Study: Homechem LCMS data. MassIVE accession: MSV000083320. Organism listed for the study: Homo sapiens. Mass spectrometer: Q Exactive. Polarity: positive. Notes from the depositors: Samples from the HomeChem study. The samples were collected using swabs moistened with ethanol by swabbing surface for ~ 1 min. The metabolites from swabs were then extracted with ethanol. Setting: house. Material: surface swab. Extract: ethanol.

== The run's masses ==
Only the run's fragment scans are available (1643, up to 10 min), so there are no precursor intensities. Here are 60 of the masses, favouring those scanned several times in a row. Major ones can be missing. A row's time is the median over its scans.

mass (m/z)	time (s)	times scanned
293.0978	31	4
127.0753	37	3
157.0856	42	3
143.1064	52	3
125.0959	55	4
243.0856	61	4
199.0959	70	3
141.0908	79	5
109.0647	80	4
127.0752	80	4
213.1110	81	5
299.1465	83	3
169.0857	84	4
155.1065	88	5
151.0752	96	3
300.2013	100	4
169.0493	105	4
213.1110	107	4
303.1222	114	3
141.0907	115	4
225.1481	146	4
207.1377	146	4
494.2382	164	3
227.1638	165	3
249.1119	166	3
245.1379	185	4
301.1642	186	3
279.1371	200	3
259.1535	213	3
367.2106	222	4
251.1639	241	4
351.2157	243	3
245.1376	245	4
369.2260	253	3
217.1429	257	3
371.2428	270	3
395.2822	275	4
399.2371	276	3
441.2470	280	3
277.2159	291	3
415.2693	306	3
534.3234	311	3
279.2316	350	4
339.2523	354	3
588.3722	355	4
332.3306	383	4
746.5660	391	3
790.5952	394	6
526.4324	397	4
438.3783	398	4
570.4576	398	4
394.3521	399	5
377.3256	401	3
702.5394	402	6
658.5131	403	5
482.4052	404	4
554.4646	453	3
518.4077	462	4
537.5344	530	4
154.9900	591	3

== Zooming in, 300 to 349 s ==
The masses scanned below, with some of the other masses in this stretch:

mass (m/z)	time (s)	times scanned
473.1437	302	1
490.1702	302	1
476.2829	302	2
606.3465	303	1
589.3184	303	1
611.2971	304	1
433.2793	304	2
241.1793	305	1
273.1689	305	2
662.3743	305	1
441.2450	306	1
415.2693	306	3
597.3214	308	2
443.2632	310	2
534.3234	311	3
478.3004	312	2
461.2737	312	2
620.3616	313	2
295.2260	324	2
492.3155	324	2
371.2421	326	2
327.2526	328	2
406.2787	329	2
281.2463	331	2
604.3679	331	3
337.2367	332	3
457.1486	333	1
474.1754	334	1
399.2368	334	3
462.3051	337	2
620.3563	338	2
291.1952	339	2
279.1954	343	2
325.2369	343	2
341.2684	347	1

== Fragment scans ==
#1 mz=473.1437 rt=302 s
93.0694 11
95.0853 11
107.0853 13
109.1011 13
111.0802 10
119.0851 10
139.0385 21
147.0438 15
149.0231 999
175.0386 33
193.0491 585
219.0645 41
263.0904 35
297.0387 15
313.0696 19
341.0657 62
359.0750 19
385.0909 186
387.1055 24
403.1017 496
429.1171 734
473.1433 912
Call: Best ion formula, uncertain: C24H25O10+. Confidence 0.81.
Annotated peaks:
- 473.1433 = precursor
- 429.1171 = C22H21O9+ (C2H4O lost)
- 403.1017 = C20H19O9+ (C4H6O lost)
- 385.0909 = C20H17O8+ (C4H8O2 lost)
- 341.0657 = C18H13O7+
- 219.0645 = C12H11O4+
- 193.0491 = C10H9O4+
- 149.0231 = C8H5O3+

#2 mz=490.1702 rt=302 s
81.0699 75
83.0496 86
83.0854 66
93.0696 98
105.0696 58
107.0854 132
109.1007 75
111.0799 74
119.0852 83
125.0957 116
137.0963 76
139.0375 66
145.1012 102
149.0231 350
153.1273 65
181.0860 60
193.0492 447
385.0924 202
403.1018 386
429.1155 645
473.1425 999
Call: [M+NH4]+ of C24H24O10; a weak lead is O=C1OCCOCCOC(=O)c2ccc(cc2)C(=O)OCCOCCOC(=O)c2ccc1cc2 or something close to it. Confidence 0.51.
Annotated peaks:
- 473.1425 = C24H25O10+ (NH3 lost)
- 403.1018 = C20H19O9+ (C4H9NO lost)
- 385.0924 = C20H17O8+
- 193.0492 = C10H9O4+
- 181.0860 = C10H13O3+
- 153.1273 = C10H17O+
- 149.0231 = C8H5O3+
- 145.1012 = C11H13+
- 137.0963 = C9H13O+
- 119.0852 = C9H11+
- 111.0799 = C7H11O+
- 109.1007 = C8H13+
- 107.0854 = C8H11+
- 105.0696 = C8H9+
- 93.0696 = C7H9+
- 83.0854 = C6H11+
- 83.0496 = C5H7O+
- 81.0699 = C6H9+
Structure candidates for C24H24O10 [M+NH4]+, most likely first:
- O=C1OCCOCCOC(=O)c2ccc(cc2)C(=O)OCCOCCOC(=O)c2ccc1cc2 0.26
- O=C1OCCOCCOC(=O)c2cccc(c2)C(=O)OCCOCCOC(=O)c2cccc1c2 0.04
- not listed 0.70

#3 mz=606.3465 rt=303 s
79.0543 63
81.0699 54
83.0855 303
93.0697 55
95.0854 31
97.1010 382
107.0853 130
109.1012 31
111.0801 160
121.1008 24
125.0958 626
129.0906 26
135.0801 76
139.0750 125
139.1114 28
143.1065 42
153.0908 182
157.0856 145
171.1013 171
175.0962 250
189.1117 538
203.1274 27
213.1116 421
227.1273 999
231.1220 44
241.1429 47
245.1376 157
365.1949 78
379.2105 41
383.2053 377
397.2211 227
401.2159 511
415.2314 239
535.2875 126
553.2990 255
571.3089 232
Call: Best ion formula, uncertain: C29H52NO12+.
Annotated peaks:
- 571.3089 = C29H47O11+ (H2O + NH3 lost)
- 553.2990 = C29H45O10+ (2 H2O + NH3 lost)
- 535.2875 = C29H43O9+
- 415.2314 = C21H35O8+
- 401.2159 = C20H33O8+
- 397.2211 = C21H33O7+
- 383.2053 = C20H31O7+
- 245.1376 = C12H21O5+
- 241.1429 = C13H21O4+
- 231.1220 = C11H19O5+
- 227.1273 = C12H19O4+
- 213.1116 = C11H17O4+
- 189.1117 = C9H17O4+
- 175.0962 = C8H15O4+
- 171.1013 = C9H15O3+
- 157.0856 = C8H13O3+
- 153.0908 = C9H13O2+
- 143.1065 = C8H15O2+
- 139.0750 = C8H11O2+
- 111.0801 = C7H11O+
- 107.0853 = C8H11+
- 97.1010 = C7H13+
- 93.0697 = C7H9+
- 83.0855 = C6H11+
- 81.0699 = C6H9+
- 79.0543 = C6H7+

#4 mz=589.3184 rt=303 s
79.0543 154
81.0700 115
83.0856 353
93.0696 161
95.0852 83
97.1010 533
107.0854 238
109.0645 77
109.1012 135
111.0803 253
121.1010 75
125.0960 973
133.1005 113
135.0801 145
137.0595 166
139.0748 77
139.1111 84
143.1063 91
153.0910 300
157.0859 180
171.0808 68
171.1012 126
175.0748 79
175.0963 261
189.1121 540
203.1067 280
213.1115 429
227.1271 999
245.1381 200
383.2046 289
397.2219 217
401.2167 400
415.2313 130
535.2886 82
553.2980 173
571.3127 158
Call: Best ion formula, uncertain: C29H49O12+.
Annotated peaks:
- 553.2980 = C29H45O10+ (2 H2O lost)
- 535.2886 = C29H43O9+ (3 H2O lost)
- 415.2313 = C21H35O8+
- 401.2167 = C20H33O8+
- 397.2219 = C21H33O7+
- 383.2046 = C20H31O7+
- 245.1381 = C12H21O5+
- 227.1271 = C12H19O4+
- 213.1115 = C11H17O4+
- 203.1067 = C13H15O2+
- 189.1121 = C9H17O4+
- 175.0963 = C8H15O4+
- 175.0748 = C11H11O2+
- 171.1012 = C9H15O3+
- 171.0808 = C12H11O+
- 157.0859 = C8H13O3+
- 153.0910 = C9H13O2+
- 143.1063 = C8H15O2+
- 139.1111 = C9H15O+
- 139.0748 = C8H11O2+
- 137.0595 = C8H9O2+
- 133.1005 = C10H13+
- 121.1010 = C9H13+
- 111.0803 = C7H11O+
- 109.1012 = C8H13+
- 109.0645 = C7H9O+
- 107.0854 = C8H11+
- 97.1010 = C7H13+
- 95.0852 = C7H11+
- 93.0696 = C7H9+
- 83.0856 = C6H11+
- 81.0700 = C6H9+
- 79.0543 = C6H7+

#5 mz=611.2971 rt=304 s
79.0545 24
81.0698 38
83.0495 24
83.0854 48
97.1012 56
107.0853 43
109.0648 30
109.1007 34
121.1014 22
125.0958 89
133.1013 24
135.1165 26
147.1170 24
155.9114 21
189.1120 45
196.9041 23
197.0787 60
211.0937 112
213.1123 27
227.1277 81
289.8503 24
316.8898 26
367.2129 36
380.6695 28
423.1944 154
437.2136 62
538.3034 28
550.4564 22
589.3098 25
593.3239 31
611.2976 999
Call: Fragments with one fitting formula: 147.1170 C11H15+, 135.1165 C10H15+, 133.1013 C10H13+, 121.1014 C9H13+, 109.1007 C8H13+, 109.0648 C7H9O+, 107.0853 C8H11+, 97.1012 C7H13+, 83.0854 C6H11+, 83.0495 C5H7O+, 81.0698 C6H9+, 79.0545 C6H7+.

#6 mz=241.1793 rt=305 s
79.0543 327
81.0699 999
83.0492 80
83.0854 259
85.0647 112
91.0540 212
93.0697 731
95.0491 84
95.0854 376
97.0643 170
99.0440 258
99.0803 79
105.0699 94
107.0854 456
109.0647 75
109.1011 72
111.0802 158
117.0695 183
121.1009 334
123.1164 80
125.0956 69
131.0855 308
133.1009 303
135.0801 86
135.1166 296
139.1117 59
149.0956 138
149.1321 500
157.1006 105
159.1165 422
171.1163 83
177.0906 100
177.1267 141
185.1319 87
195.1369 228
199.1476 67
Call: Tentatively the lipid FA 12:2;O ethyl ester (C14H24O3, [M+H]+). Confidence 0.58.
Annotated peaks:
- 195.1369 = C12H19O2+ (C2H6O lost)
- 177.1267 = C12H17O+
- 171.1163 = C13H15+
- 159.1165 = C12H15+
- 157.1006 = C12H13+
- 149.1321 = C11H17+ (C3H8O3 lost)
- 139.1117 = C9H15O+
- 135.1166 = C10H15+
- 131.0855 = C10H11+
- 123.1164 = C9H15+
- 121.1009 = C9H13+
- 117.0695 = C9H9+
- 111.0802 = C7H11O+
- 109.1011 = C8H13+
- 109.0647 = C7H9O+
- 107.0854 = C8H11+
- 105.0699 = C8H9+
- 99.0803 = C6H11O+
- 99.0440 = C5H7O2+
- 97.0643 = C6H9O+
- 95.0854 = C7H11+
- 95.0491 = C6H7O+
- 93.0697 = C7H9+
- 91.0540 = C7H7+
- 85.0647 = C5H9O+
- 83.0854 = C6H11+
- 83.0492 = C5H7O+
- 81.0699 = C6H9+
- 79.0543 = C6H7+

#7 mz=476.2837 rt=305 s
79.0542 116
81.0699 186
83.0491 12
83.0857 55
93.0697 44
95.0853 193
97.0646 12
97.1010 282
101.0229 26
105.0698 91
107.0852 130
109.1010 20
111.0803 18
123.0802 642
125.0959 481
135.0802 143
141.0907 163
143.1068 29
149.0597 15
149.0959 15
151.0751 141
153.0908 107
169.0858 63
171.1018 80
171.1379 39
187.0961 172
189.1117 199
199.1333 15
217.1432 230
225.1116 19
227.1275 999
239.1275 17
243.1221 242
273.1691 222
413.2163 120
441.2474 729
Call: Best ion formula, uncertain: C23H42NO9+. Another ion of the same compound would help confirm this. Confidence 0.51.
Annotated peaks:
- 441.2474 = C23H37O8+ (H2O + NH3 lost)
- 413.2163 = C21H33O8+
- 273.1691 = C14H25O5+
- 243.1221 = C12H19O5+
- 227.1275 = C12H19O4+
- 217.1432 = C11H21O4+
- 189.1117 = C9H17O4+
- 187.0961 = C9H15O4+
- 171.1018 = C9H15O3+
- 169.0858 = C9H13O3+
- 153.0908 = C9H13O2+
- 151.0751 = C9H11O2+
- 141.0907 = C8H13O2+
- 123.0802 = C8H11O+
- 107.0852 = C8H11+
- 105.0698 = C8H9+
- 97.1010 = C7H13+
- 95.0853 = C7H11+
- 93.0697 = C7H9+
- 83.0857 = C6H11+
- 81.0699 = C6H9+
- 79.0542 = C6H7+

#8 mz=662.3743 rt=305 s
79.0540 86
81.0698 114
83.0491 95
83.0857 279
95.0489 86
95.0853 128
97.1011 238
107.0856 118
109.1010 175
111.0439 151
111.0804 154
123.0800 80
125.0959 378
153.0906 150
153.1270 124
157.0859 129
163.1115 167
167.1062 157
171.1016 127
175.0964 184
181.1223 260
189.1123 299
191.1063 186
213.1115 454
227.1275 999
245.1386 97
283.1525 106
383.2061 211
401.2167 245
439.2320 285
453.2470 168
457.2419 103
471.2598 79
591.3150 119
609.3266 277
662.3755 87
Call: Best ion formula, uncertain: C32H56NO13+. Confidence 0.78.
Annotated peaks:
- 662.3755 = precursor
- 609.3266 = C32H49O11+ (2 H2O + NH3 lost)
- 591.3150 = C32H47O10+
- 471.2598 = C24H39O9+
- 457.2419 = C23H37O9+
- 453.2470 = C24H37O8+
- 439.2320 = C23H35O8+
- 401.2167 = C20H33O8+
- 383.2061 = C20H31O7+
- 283.1525 = C15H23O5+
- 245.1386 = C12H21O5+
- 227.1275 = C12H19O4+
- 213.1115 = C11H17O4+
- 191.1063 = C12H15O2+
- 189.1123 = C9H17O4+
- 181.1223 = C11H17O2+
- 175.0964 = C8H15O4+
- 171.1016 = C9H15O3+
- 167.1062 = C10H15O2+
- 163.1115 = C11H15O+
- 157.0859 = C8H13O3+
- 153.1270 = C10H17O+
- 153.0906 = C9H13O2+
- 123.0800 = C8H11O+
- 111.0804 = C7H11O+
- 111.0439 = C6H7O2+
- 109.1010 = C8H13+
- 107.0856 = C8H11+
- 97.1011 = C7H13+
- 95.0853 = C7H11+
- 95.0489 = C6H7O+
- 83.0857 = C6H11+
- 83.0491 = C5H7O+
- 81.0698 = C6H9+
- 79.0540 = C6H7+

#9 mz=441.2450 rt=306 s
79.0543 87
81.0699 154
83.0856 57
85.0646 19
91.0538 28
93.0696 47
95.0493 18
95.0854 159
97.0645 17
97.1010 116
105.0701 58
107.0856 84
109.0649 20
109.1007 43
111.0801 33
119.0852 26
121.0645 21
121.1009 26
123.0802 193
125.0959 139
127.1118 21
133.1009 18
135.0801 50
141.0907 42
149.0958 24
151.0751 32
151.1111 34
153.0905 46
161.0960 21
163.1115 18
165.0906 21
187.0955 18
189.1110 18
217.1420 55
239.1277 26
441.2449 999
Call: Best ion formula, uncertain: C21H38NaO8+.
Annotated peaks:
- 441.2449 = precursor
- 239.1277 = C13H19O4+
- 189.1110 = C9H17O4+
- 187.0955 = C9H15O4+
- 165.0906 = C10H13O2+
- 163.1115 = C11H15O+
- 161.0960 = C11H13O+
- 153.0905 = C9H13O2+
- 151.1111 = C10H15O+
- 151.0751 = C9H11O2+
- 149.0958 = C10H13O+
- 141.0907 = C8H13O2+
- 133.1009 = C10H13+
- 127.1118 = C8H15O+
- 123.0802 = C8H11O+
- 121.1009 = C9H13+
- 121.0645 = C8H9O+
- 119.0852 = C9H11+
- 111.0801 = C7H11O+
- 109.1007 = C8H13+
- 109.0649 = C7H9O+
- 107.0856 = C8H11+
- 105.0701 = C8H9+
- 97.1010 = C7H13+
- 97.0645 = C6H9O+
- 95.0854 = C7H11+
- 95.0493 = C6H7O+
- 93.0696 = C7H9+
- 91.0538 = C7H7+
- 85.0646 = C5H9O+
- 83.0856 = C6H11+
- 81.0699 = C6H9+
- 79.0543 = C6H7+

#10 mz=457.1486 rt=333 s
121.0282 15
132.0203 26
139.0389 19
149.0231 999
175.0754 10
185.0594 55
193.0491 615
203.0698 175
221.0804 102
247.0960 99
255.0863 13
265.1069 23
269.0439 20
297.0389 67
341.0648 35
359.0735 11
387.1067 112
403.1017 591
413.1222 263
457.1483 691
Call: Ion formula C24H25O9+; adduct and structure open. Another ion of the same compound would help confirm this. Confidence 0.97.
Annotated peaks:
- 457.1483 = precursor
- 413.1222 = C22H21O8+ (C2H4O lost)
- 403.1017 = C20H19O9+ (C4H6 lost)
- 387.1067 = C20H19O8+ (C4H6O lost)
- 297.0389 = C16H9O6+
- 247.0960 = C14H15O4+
- 221.0804 = C12H13O4+
- 203.0698 = C12H11O3+
- 193.0491 = C10H9O4+
- 185.0594 = C12H9O2+
- 149.0231 = C8H5O3+

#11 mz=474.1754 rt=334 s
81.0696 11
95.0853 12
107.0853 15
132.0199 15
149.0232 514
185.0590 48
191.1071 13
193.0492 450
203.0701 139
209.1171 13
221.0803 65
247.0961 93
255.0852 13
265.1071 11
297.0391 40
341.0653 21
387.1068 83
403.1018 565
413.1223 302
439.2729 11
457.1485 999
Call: Likely formula C24H24O9 ([M+NH4]+, ion C24H28NO9+). Confidence 0.99.
Annotated peaks:
- 457.1485 = C24H25O9+ (NH3 lost)
- 413.1223 = C22H21O8+ (C2H7NO lost)
- 403.1018 = C20H19O9+ (C4H9N lost)
- 387.1068 = C20H19O8+ (C4H9NO lost)
- 247.0961 = C14H15O4+
- 221.0803 = C12H13O4+
- 203.0701 = C12H11O3+
- 193.0492 = C10H9O4+
- 185.0590 = C12H9O2+
- 149.0232 = C8H5O3+

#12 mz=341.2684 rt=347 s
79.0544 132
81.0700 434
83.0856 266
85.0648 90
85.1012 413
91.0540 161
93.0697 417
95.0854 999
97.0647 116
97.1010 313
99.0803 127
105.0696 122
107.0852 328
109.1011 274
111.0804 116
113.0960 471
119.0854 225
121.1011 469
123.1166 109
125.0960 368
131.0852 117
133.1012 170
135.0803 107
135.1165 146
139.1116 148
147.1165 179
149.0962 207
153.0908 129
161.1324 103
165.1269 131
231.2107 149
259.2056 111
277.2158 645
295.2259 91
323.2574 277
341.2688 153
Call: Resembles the [M+H]+ spectrum of FA 18:2;O (m/z 297.2424); the precursor differs by +C2H4O. Likely C20H36O4, observed as [M+H]+. The link is tentative.
Annotated peaks:
- 341.2688 = precursor
- 323.2574 = C20H35O3+ (H2O lost)
- 165.1269 = C11H17O+
- 161.1324 = C12H17+
- 149.0962 = C10H13O+
- 147.1165 = C11H15+
- 139.1116 = C9H15O+
- 135.1165 = C10H15+
- 133.1012 = C10H13+
- 131.0852 = C10H11+
- 123.1166 = C9H15+
- 121.1011 = C9H13+
- 119.0854 = C9H11+
- 113.0960 = C7H13O+
- 111.0804 = C7H11O+
- 109.1011 = C8H13+
- 107.0852 = C8H11+
- 105.0696 = C8H9+
- 99.0803 = C6H11O+
- 97.1010 = C7H13+
- 97.0647 = C6H9O+
- 95.0854 = C7H11+
- 93.0697 = C7H9+
- 91.0540 = C7H7+
- 85.1012 = C6H13+
- 85.0648 = C5H9O+
- 83.0856 = C6H11+
- 81.0700 = C6H9+
- 79.0544 = C6H7+

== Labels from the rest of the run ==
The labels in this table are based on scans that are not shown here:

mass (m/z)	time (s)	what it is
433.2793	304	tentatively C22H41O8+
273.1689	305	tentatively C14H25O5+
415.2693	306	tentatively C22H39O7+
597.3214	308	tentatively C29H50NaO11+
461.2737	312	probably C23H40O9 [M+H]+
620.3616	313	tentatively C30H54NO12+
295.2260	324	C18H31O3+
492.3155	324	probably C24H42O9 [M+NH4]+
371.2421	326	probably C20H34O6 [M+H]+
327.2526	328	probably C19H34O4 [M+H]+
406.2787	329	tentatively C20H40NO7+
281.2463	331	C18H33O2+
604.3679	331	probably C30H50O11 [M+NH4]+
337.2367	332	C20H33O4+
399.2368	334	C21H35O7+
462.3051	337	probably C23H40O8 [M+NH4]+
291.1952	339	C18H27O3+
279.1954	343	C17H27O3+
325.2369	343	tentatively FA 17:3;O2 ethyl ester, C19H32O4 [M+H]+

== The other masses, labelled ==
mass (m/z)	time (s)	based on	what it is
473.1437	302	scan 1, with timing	probably [M+H]+ of the molecule that gives 490.1702 (C24H24O10), usually a lab contaminant
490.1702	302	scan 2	tentatively O=C1OCCOCCOC(=O)c2ccc(cc2)C(=O)OCCOCCOC(=O)c2ccc1cc2 or an isomer, C24H24O10 [M+NH4]+, usually a lab contaminant
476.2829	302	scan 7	tentatively C23H42NO9+
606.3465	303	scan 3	tentatively C29H52NO12+
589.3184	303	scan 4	tentatively C29H49O12+
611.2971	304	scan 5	unknown
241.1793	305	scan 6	tentatively FA 12:2;O ethyl ester, C14H24O3 [M+H]+
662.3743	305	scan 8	tentatively C32H56NO13+
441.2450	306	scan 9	tentatively C21H38NaO8+
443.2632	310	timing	probably [M+H-H2O]+ of the molecule that gives 461.2737 (C23H40O9)
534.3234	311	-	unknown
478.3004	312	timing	probably [M+NH4]+ of the molecule that gives 461.2737 (C23H40O9)
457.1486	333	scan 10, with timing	probably [M+H]+ of the molecule that gives 474.1754 (C24H24O9)
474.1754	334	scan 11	probably C24H24O9 [M+NH4]+
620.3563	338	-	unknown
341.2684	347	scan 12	probably C20H36O4 [M+H]+

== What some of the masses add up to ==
- At 302 s, 2 masses probably come from one molecule, tentatively O=C1OCCOCCOC(=O)c2ccc(cc2)C(=O)OCCOCCOC(=O)c2ccc1cc2 or an isomer (C24H24O10), usually a lab contaminant: 490.1702 [M+NH4]+ and 473.1437 [M+H]+.
- At 312 s, 3 masses probably come from one molecule, C23H40O9: 461.2737 [M+H]+, 478.3004 [M+NH4]+ and 443.2632 [M+H-H2O]+.
- At 334 s, 2 masses probably come from one molecule, C24H24O9: 474.1754 [M+NH4]+ and 457.1486 [M+H]+.